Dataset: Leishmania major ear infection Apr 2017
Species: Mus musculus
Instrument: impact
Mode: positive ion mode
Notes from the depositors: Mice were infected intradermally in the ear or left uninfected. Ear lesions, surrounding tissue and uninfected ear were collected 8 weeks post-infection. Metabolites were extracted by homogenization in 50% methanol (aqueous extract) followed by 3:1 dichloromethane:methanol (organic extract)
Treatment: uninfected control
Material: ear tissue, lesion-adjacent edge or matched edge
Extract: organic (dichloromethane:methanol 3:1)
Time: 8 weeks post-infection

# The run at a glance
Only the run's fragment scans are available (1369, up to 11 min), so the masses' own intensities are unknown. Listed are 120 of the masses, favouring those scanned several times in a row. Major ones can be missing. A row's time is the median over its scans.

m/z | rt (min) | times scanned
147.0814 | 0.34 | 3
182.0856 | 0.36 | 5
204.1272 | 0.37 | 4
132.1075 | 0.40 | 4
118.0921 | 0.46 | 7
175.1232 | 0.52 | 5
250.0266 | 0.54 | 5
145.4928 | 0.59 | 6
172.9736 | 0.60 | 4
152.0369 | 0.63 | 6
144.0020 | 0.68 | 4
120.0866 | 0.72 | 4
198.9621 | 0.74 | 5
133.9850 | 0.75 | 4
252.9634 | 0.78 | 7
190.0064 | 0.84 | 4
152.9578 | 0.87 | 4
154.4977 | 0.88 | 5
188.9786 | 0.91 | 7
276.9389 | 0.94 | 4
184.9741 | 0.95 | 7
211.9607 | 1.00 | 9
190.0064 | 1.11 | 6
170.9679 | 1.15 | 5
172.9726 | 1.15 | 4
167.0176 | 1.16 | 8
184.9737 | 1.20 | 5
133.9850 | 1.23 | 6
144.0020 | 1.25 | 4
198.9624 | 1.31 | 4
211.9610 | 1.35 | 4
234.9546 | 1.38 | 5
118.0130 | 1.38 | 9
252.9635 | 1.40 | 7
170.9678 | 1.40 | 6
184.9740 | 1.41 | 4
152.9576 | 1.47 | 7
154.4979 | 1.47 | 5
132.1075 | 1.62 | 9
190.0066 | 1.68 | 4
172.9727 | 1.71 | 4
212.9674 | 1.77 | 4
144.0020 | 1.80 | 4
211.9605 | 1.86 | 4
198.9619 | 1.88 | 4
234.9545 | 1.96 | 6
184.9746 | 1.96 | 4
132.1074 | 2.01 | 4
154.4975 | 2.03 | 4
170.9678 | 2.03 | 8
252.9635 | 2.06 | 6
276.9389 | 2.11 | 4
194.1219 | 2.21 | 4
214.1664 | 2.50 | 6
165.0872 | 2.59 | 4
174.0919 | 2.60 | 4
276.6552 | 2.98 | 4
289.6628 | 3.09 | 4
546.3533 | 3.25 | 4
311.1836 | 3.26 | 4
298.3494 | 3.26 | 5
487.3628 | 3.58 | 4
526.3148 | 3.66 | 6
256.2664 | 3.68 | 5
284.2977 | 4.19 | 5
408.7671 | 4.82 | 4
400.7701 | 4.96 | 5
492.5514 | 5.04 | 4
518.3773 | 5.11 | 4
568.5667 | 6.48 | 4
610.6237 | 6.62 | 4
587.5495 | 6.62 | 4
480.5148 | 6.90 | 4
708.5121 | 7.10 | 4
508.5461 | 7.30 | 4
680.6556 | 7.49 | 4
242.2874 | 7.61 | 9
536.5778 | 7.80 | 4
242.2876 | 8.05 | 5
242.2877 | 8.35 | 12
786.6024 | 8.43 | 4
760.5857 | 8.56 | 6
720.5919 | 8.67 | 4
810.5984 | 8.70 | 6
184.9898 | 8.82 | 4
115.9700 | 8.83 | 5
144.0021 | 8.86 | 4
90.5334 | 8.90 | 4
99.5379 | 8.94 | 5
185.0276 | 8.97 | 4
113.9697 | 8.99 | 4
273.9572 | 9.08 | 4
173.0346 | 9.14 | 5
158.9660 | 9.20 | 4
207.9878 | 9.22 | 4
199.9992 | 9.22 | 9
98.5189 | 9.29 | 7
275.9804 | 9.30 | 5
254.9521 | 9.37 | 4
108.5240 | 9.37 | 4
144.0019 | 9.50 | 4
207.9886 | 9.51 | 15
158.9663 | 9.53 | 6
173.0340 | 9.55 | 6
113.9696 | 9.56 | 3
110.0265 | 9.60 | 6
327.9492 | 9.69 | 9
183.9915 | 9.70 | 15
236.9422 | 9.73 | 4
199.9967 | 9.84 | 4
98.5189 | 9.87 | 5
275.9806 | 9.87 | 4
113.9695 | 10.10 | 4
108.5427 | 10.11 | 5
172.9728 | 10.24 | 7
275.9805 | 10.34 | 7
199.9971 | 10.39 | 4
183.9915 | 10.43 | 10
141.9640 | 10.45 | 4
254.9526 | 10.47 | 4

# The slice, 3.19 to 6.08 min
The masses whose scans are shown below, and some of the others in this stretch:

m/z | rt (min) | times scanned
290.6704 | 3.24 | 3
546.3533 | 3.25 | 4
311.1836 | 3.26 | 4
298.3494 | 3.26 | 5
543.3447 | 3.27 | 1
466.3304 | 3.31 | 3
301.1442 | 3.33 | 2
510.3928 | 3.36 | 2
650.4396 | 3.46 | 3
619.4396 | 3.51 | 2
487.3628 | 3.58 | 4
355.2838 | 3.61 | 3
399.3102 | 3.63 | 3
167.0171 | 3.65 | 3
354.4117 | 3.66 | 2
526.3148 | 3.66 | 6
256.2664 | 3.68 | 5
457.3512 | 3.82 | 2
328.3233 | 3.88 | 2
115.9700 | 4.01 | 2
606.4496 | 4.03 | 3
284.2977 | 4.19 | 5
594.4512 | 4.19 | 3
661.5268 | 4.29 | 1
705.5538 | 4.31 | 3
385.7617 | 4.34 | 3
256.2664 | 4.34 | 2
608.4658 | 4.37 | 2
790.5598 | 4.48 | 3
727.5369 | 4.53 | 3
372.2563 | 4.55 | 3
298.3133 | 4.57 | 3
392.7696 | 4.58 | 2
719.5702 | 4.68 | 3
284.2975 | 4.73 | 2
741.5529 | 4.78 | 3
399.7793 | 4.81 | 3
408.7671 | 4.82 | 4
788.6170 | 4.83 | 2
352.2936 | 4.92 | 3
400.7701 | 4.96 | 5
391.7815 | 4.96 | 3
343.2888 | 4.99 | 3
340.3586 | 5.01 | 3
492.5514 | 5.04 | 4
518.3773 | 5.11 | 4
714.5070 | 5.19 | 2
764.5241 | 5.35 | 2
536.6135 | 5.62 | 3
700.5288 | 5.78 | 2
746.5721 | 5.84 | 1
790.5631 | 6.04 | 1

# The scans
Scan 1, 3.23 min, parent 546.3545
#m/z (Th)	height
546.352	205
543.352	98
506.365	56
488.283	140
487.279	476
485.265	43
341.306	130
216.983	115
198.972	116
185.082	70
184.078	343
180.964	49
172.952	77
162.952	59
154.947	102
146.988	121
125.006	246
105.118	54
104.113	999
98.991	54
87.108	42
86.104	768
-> Tentative composition C26H54NNaO7P+. Some main peaks are unassigned, so the spectrum may be mixed.

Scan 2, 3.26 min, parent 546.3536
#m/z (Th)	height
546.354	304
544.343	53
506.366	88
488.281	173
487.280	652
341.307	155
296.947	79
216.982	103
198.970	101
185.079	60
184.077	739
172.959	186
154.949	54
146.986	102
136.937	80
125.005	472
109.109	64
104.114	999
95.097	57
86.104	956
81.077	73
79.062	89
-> Tentative composition C26H54NNaO7P+. Some main peaks are unassigned, so the spectrum may be mixed.

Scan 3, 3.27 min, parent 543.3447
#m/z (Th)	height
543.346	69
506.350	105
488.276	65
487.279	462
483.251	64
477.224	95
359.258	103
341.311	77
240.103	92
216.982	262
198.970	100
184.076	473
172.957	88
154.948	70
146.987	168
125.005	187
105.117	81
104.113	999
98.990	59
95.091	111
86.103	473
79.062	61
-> Tentative composition C24H52N2O9P+. Another ion of the same compound would help confirm this. Some main peaks are unassigned, so the spectrum may be mixed.

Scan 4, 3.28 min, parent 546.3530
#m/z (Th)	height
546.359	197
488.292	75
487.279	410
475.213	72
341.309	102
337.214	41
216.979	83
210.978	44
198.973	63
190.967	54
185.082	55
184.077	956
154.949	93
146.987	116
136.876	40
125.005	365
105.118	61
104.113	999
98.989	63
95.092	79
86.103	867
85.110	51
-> Tentative composition C28H53NO7P+. Some main peaks are unassigned, so the spectrum may be mixed.

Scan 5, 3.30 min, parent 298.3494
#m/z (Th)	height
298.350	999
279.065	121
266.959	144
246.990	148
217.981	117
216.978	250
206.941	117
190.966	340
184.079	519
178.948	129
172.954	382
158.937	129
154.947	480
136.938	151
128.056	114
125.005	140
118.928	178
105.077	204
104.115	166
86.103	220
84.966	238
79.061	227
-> The ion is C20H44N+. Possibly formed in the source. Some main peaks are unassigned, so the spectrum may be mixed.

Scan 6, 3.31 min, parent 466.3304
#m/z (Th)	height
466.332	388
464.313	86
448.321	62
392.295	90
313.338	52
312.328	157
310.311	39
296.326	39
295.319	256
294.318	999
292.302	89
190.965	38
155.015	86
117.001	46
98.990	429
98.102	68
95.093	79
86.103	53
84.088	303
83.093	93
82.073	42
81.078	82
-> A weak lead: LPE O-18:1, C23H48NO6P, [M+H]+. (p = 0.58)

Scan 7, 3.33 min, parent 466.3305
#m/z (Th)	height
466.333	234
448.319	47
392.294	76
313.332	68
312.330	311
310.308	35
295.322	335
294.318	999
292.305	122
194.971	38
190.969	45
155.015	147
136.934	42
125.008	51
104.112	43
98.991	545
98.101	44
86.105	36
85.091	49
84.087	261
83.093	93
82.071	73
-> A weak lead: LPE O-18:1, C23H48NO6P, [M+H]+. This scan alone may not settle the call. (p = 0.54)

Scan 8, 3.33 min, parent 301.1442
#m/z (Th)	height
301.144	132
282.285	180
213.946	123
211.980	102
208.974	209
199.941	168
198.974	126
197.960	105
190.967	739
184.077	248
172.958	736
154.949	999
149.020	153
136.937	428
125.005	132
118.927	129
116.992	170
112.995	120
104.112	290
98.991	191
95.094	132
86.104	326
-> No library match. No confident formula.

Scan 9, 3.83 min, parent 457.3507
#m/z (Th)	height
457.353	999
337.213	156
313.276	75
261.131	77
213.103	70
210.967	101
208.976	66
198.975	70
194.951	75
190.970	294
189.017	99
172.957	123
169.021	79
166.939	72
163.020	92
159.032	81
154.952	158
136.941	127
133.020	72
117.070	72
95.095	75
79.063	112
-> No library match. No confident formula.

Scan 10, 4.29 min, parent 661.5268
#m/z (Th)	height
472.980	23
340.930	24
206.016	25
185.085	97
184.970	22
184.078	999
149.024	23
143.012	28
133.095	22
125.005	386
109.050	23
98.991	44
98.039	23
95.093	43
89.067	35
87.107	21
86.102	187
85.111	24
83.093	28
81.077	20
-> Likely formula C36H73N2O6P ([M+H]+, ion C36H74N2O6P+). (p = 0.88)

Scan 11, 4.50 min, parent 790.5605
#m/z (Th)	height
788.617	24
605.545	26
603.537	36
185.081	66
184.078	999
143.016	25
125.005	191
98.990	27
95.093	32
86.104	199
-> Likely the lipid PC 34:2;O2 (C42H80NO10P, [M+H]+). This scan alone may not settle the call. (p = 0.70)

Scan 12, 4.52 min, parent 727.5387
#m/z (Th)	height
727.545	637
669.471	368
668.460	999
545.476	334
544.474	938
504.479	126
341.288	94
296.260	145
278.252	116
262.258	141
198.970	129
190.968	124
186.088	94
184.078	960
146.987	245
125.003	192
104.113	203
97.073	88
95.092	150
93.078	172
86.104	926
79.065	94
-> Tentative composition C38H77N2NaO7P+. (p = 0.51)

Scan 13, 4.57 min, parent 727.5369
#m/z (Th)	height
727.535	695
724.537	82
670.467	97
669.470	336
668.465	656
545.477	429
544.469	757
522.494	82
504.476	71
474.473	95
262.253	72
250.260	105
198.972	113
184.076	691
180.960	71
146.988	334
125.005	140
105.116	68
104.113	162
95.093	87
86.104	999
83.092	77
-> Tentative composition C38H77N2NaO7P+. (p = 0.51)

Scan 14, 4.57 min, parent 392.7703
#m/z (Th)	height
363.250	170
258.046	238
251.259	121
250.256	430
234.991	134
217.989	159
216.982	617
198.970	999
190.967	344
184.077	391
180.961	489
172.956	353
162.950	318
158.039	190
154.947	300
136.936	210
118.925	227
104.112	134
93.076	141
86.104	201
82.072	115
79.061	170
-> Likely inorganic or metal-containing ion. (p = 0.80)

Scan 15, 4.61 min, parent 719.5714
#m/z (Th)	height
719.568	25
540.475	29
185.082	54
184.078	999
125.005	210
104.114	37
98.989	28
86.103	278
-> Likely formula C39H79N2O7P ([M+H]+, ion C39H80N2O7P+). This scan alone may not settle the call. (p = 0.74)

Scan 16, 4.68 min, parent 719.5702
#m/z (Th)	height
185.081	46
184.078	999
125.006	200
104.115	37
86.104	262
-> Likely formula C39H79N2O7P ([M+H]+, ion C39H80N2O7P+). (p = 0.83)

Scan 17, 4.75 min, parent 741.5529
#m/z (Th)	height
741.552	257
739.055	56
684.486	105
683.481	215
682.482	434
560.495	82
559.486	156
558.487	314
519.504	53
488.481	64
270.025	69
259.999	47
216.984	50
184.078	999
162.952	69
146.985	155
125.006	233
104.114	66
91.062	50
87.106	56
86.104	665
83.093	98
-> Tentative composition C39H79N2NaO7P+. (p = 0.58)

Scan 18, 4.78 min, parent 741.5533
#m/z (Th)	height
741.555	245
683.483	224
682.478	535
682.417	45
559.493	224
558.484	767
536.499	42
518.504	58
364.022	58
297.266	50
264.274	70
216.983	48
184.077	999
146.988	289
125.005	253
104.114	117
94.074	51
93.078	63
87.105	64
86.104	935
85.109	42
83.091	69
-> Tentative composition C39H79N2NaO7P+. (p = 0.58)

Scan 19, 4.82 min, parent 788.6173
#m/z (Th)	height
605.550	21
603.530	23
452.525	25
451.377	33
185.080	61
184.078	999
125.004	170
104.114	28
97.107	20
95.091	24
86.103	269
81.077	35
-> Likely formula C44H86NO8P ([M+H]+, ion C44H87NO8P+). (p = 0.92) Likely class: Glycerophospholipids.

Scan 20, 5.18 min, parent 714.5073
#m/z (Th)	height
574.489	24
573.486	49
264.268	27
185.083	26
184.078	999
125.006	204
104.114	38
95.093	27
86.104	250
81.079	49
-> Tentative composition C39H73NO8P+.

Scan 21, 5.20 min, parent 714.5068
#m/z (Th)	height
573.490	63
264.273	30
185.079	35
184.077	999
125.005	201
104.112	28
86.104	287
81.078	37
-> Tentative composition C39H73NO8P+. (p = 0.82)

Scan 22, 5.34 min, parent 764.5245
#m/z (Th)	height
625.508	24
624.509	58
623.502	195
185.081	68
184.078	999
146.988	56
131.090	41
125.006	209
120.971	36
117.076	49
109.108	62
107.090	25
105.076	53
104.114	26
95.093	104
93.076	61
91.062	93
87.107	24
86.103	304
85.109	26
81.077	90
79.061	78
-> The ion is C43H75NO8P+. (p = 0.96) Likely class: Glycerophospholipids.

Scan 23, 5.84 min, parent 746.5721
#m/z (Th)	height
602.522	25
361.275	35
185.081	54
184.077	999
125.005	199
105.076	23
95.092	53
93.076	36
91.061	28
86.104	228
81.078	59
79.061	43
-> Likely formula C41H80NO8P ([M+H]+, ion C41H81NO8P+). (p = 0.98) Likely class: Glycerophospholipids.

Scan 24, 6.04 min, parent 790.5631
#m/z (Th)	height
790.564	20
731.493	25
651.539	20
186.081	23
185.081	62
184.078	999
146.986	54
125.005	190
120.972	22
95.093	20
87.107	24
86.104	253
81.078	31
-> Likely formula C42H80NO10P ([M+H]+, ion C42H81NO10P+). (p = 0.89)

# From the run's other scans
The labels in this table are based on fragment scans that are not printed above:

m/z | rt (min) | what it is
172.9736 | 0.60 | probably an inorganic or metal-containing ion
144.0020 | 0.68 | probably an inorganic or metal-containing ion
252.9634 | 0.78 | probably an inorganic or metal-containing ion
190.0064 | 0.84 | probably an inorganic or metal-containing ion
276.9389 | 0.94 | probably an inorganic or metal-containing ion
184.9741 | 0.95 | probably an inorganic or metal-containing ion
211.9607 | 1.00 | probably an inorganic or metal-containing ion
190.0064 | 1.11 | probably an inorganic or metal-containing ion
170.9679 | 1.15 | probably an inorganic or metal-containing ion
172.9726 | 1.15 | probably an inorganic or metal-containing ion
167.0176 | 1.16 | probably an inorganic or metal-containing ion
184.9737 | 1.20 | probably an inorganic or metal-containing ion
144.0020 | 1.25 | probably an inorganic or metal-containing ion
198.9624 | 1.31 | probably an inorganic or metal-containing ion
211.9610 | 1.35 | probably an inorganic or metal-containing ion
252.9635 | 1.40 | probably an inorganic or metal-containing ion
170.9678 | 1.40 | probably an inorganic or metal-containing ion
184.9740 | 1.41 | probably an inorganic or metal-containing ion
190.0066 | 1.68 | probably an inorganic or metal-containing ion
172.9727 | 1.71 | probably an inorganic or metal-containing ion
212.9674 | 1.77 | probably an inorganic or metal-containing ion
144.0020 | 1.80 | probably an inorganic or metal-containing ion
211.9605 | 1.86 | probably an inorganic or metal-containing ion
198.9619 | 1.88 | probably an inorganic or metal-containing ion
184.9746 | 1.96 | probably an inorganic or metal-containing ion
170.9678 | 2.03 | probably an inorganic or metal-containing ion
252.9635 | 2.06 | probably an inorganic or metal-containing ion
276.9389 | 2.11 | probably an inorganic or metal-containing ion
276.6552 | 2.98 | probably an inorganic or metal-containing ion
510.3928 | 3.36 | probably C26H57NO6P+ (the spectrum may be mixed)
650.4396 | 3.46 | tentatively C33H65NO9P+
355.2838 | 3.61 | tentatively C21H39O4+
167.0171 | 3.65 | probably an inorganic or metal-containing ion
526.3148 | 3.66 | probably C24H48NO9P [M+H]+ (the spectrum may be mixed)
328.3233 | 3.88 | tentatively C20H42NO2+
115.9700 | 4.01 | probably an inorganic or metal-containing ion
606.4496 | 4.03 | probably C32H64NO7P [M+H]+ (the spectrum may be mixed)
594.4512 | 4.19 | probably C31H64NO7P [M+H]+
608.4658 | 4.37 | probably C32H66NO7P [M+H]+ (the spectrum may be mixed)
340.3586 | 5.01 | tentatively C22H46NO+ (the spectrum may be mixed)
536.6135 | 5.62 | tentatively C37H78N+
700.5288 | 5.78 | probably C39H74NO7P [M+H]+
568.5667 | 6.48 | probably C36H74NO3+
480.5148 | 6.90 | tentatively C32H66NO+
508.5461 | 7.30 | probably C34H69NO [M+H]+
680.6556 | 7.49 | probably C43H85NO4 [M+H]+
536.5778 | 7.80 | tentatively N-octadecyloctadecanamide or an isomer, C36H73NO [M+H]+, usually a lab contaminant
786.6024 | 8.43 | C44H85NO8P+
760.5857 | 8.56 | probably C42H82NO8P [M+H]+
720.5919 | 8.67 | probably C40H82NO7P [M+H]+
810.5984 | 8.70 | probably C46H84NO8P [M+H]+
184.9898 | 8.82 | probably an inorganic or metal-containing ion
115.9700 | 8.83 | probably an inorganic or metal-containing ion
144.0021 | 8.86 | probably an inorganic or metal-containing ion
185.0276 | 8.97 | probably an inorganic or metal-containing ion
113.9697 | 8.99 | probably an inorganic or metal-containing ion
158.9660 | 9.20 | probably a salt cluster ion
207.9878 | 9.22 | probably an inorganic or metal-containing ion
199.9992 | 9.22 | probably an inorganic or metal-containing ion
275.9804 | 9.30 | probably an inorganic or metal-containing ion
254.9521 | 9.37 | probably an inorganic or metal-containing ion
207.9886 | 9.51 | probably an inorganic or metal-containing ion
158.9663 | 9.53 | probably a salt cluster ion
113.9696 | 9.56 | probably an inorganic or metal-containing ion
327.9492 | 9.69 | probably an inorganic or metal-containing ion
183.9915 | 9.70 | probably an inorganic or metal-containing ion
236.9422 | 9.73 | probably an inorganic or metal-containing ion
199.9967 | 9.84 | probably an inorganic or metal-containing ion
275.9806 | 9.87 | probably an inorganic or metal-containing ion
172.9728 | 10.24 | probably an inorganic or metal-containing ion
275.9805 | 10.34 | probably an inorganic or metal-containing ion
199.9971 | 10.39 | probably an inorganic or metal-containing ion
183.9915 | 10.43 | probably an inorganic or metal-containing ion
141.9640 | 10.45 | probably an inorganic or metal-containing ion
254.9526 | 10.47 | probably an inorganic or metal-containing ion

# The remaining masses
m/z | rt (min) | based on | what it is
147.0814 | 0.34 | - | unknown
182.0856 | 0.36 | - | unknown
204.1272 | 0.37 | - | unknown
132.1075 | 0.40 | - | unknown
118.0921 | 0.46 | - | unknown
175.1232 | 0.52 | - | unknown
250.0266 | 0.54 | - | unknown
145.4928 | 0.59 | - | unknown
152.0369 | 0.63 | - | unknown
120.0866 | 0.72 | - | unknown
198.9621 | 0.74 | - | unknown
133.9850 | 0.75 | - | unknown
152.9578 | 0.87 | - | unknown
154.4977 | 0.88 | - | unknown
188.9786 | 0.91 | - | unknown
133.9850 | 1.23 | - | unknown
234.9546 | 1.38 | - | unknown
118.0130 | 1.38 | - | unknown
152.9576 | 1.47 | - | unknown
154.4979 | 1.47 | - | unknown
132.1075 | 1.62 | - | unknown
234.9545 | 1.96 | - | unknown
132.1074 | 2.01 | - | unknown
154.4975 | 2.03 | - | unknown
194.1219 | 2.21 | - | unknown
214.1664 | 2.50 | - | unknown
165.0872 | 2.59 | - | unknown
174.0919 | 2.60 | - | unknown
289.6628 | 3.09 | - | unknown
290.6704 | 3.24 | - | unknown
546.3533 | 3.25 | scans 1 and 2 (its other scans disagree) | tentatively C26H54NNaO7P+ (the spectrum may be mixed)
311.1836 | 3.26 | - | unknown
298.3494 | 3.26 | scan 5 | probably C20H44N+ (the spectrum may be mixed)
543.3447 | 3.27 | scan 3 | tentatively C24H52N2O9P+ (the spectrum may be mixed)
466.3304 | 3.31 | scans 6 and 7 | tentatively LPE O-18:1, C23H48NO6P [M+H]+
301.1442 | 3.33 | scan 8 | unknown
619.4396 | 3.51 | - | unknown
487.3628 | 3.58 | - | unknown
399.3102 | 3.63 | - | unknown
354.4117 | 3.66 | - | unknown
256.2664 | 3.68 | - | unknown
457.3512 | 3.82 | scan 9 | unknown
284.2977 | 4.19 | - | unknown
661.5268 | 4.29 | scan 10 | probably C36H73N2O6P [M+H]+
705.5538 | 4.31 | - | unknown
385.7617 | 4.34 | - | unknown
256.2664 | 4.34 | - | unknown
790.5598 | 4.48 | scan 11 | likely PC 34:2;O2, C42H80NO10P [M+H]+
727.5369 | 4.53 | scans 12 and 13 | tentatively C38H77N2NaO7P+
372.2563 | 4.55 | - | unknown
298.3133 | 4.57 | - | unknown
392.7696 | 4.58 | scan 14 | probably an inorganic or metal-containing ion
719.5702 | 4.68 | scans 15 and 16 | probably C39H79N2O7P [M+H]+
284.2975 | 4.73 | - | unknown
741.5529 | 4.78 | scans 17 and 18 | tentatively C39H79N2NaO7P+
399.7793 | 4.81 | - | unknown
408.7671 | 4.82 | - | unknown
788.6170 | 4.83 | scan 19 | probably C44H86NO8P [M+H]+
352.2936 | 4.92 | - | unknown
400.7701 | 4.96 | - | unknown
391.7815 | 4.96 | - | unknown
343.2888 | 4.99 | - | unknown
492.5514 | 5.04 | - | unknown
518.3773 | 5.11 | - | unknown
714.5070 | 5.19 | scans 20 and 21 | tentatively C39H73NO8P+
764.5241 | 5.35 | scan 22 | C43H75NO8P+
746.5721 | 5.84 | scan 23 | probably C41H80NO8P [M+H]+
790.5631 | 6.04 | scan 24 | probably C42H80NO10P [M+H]+
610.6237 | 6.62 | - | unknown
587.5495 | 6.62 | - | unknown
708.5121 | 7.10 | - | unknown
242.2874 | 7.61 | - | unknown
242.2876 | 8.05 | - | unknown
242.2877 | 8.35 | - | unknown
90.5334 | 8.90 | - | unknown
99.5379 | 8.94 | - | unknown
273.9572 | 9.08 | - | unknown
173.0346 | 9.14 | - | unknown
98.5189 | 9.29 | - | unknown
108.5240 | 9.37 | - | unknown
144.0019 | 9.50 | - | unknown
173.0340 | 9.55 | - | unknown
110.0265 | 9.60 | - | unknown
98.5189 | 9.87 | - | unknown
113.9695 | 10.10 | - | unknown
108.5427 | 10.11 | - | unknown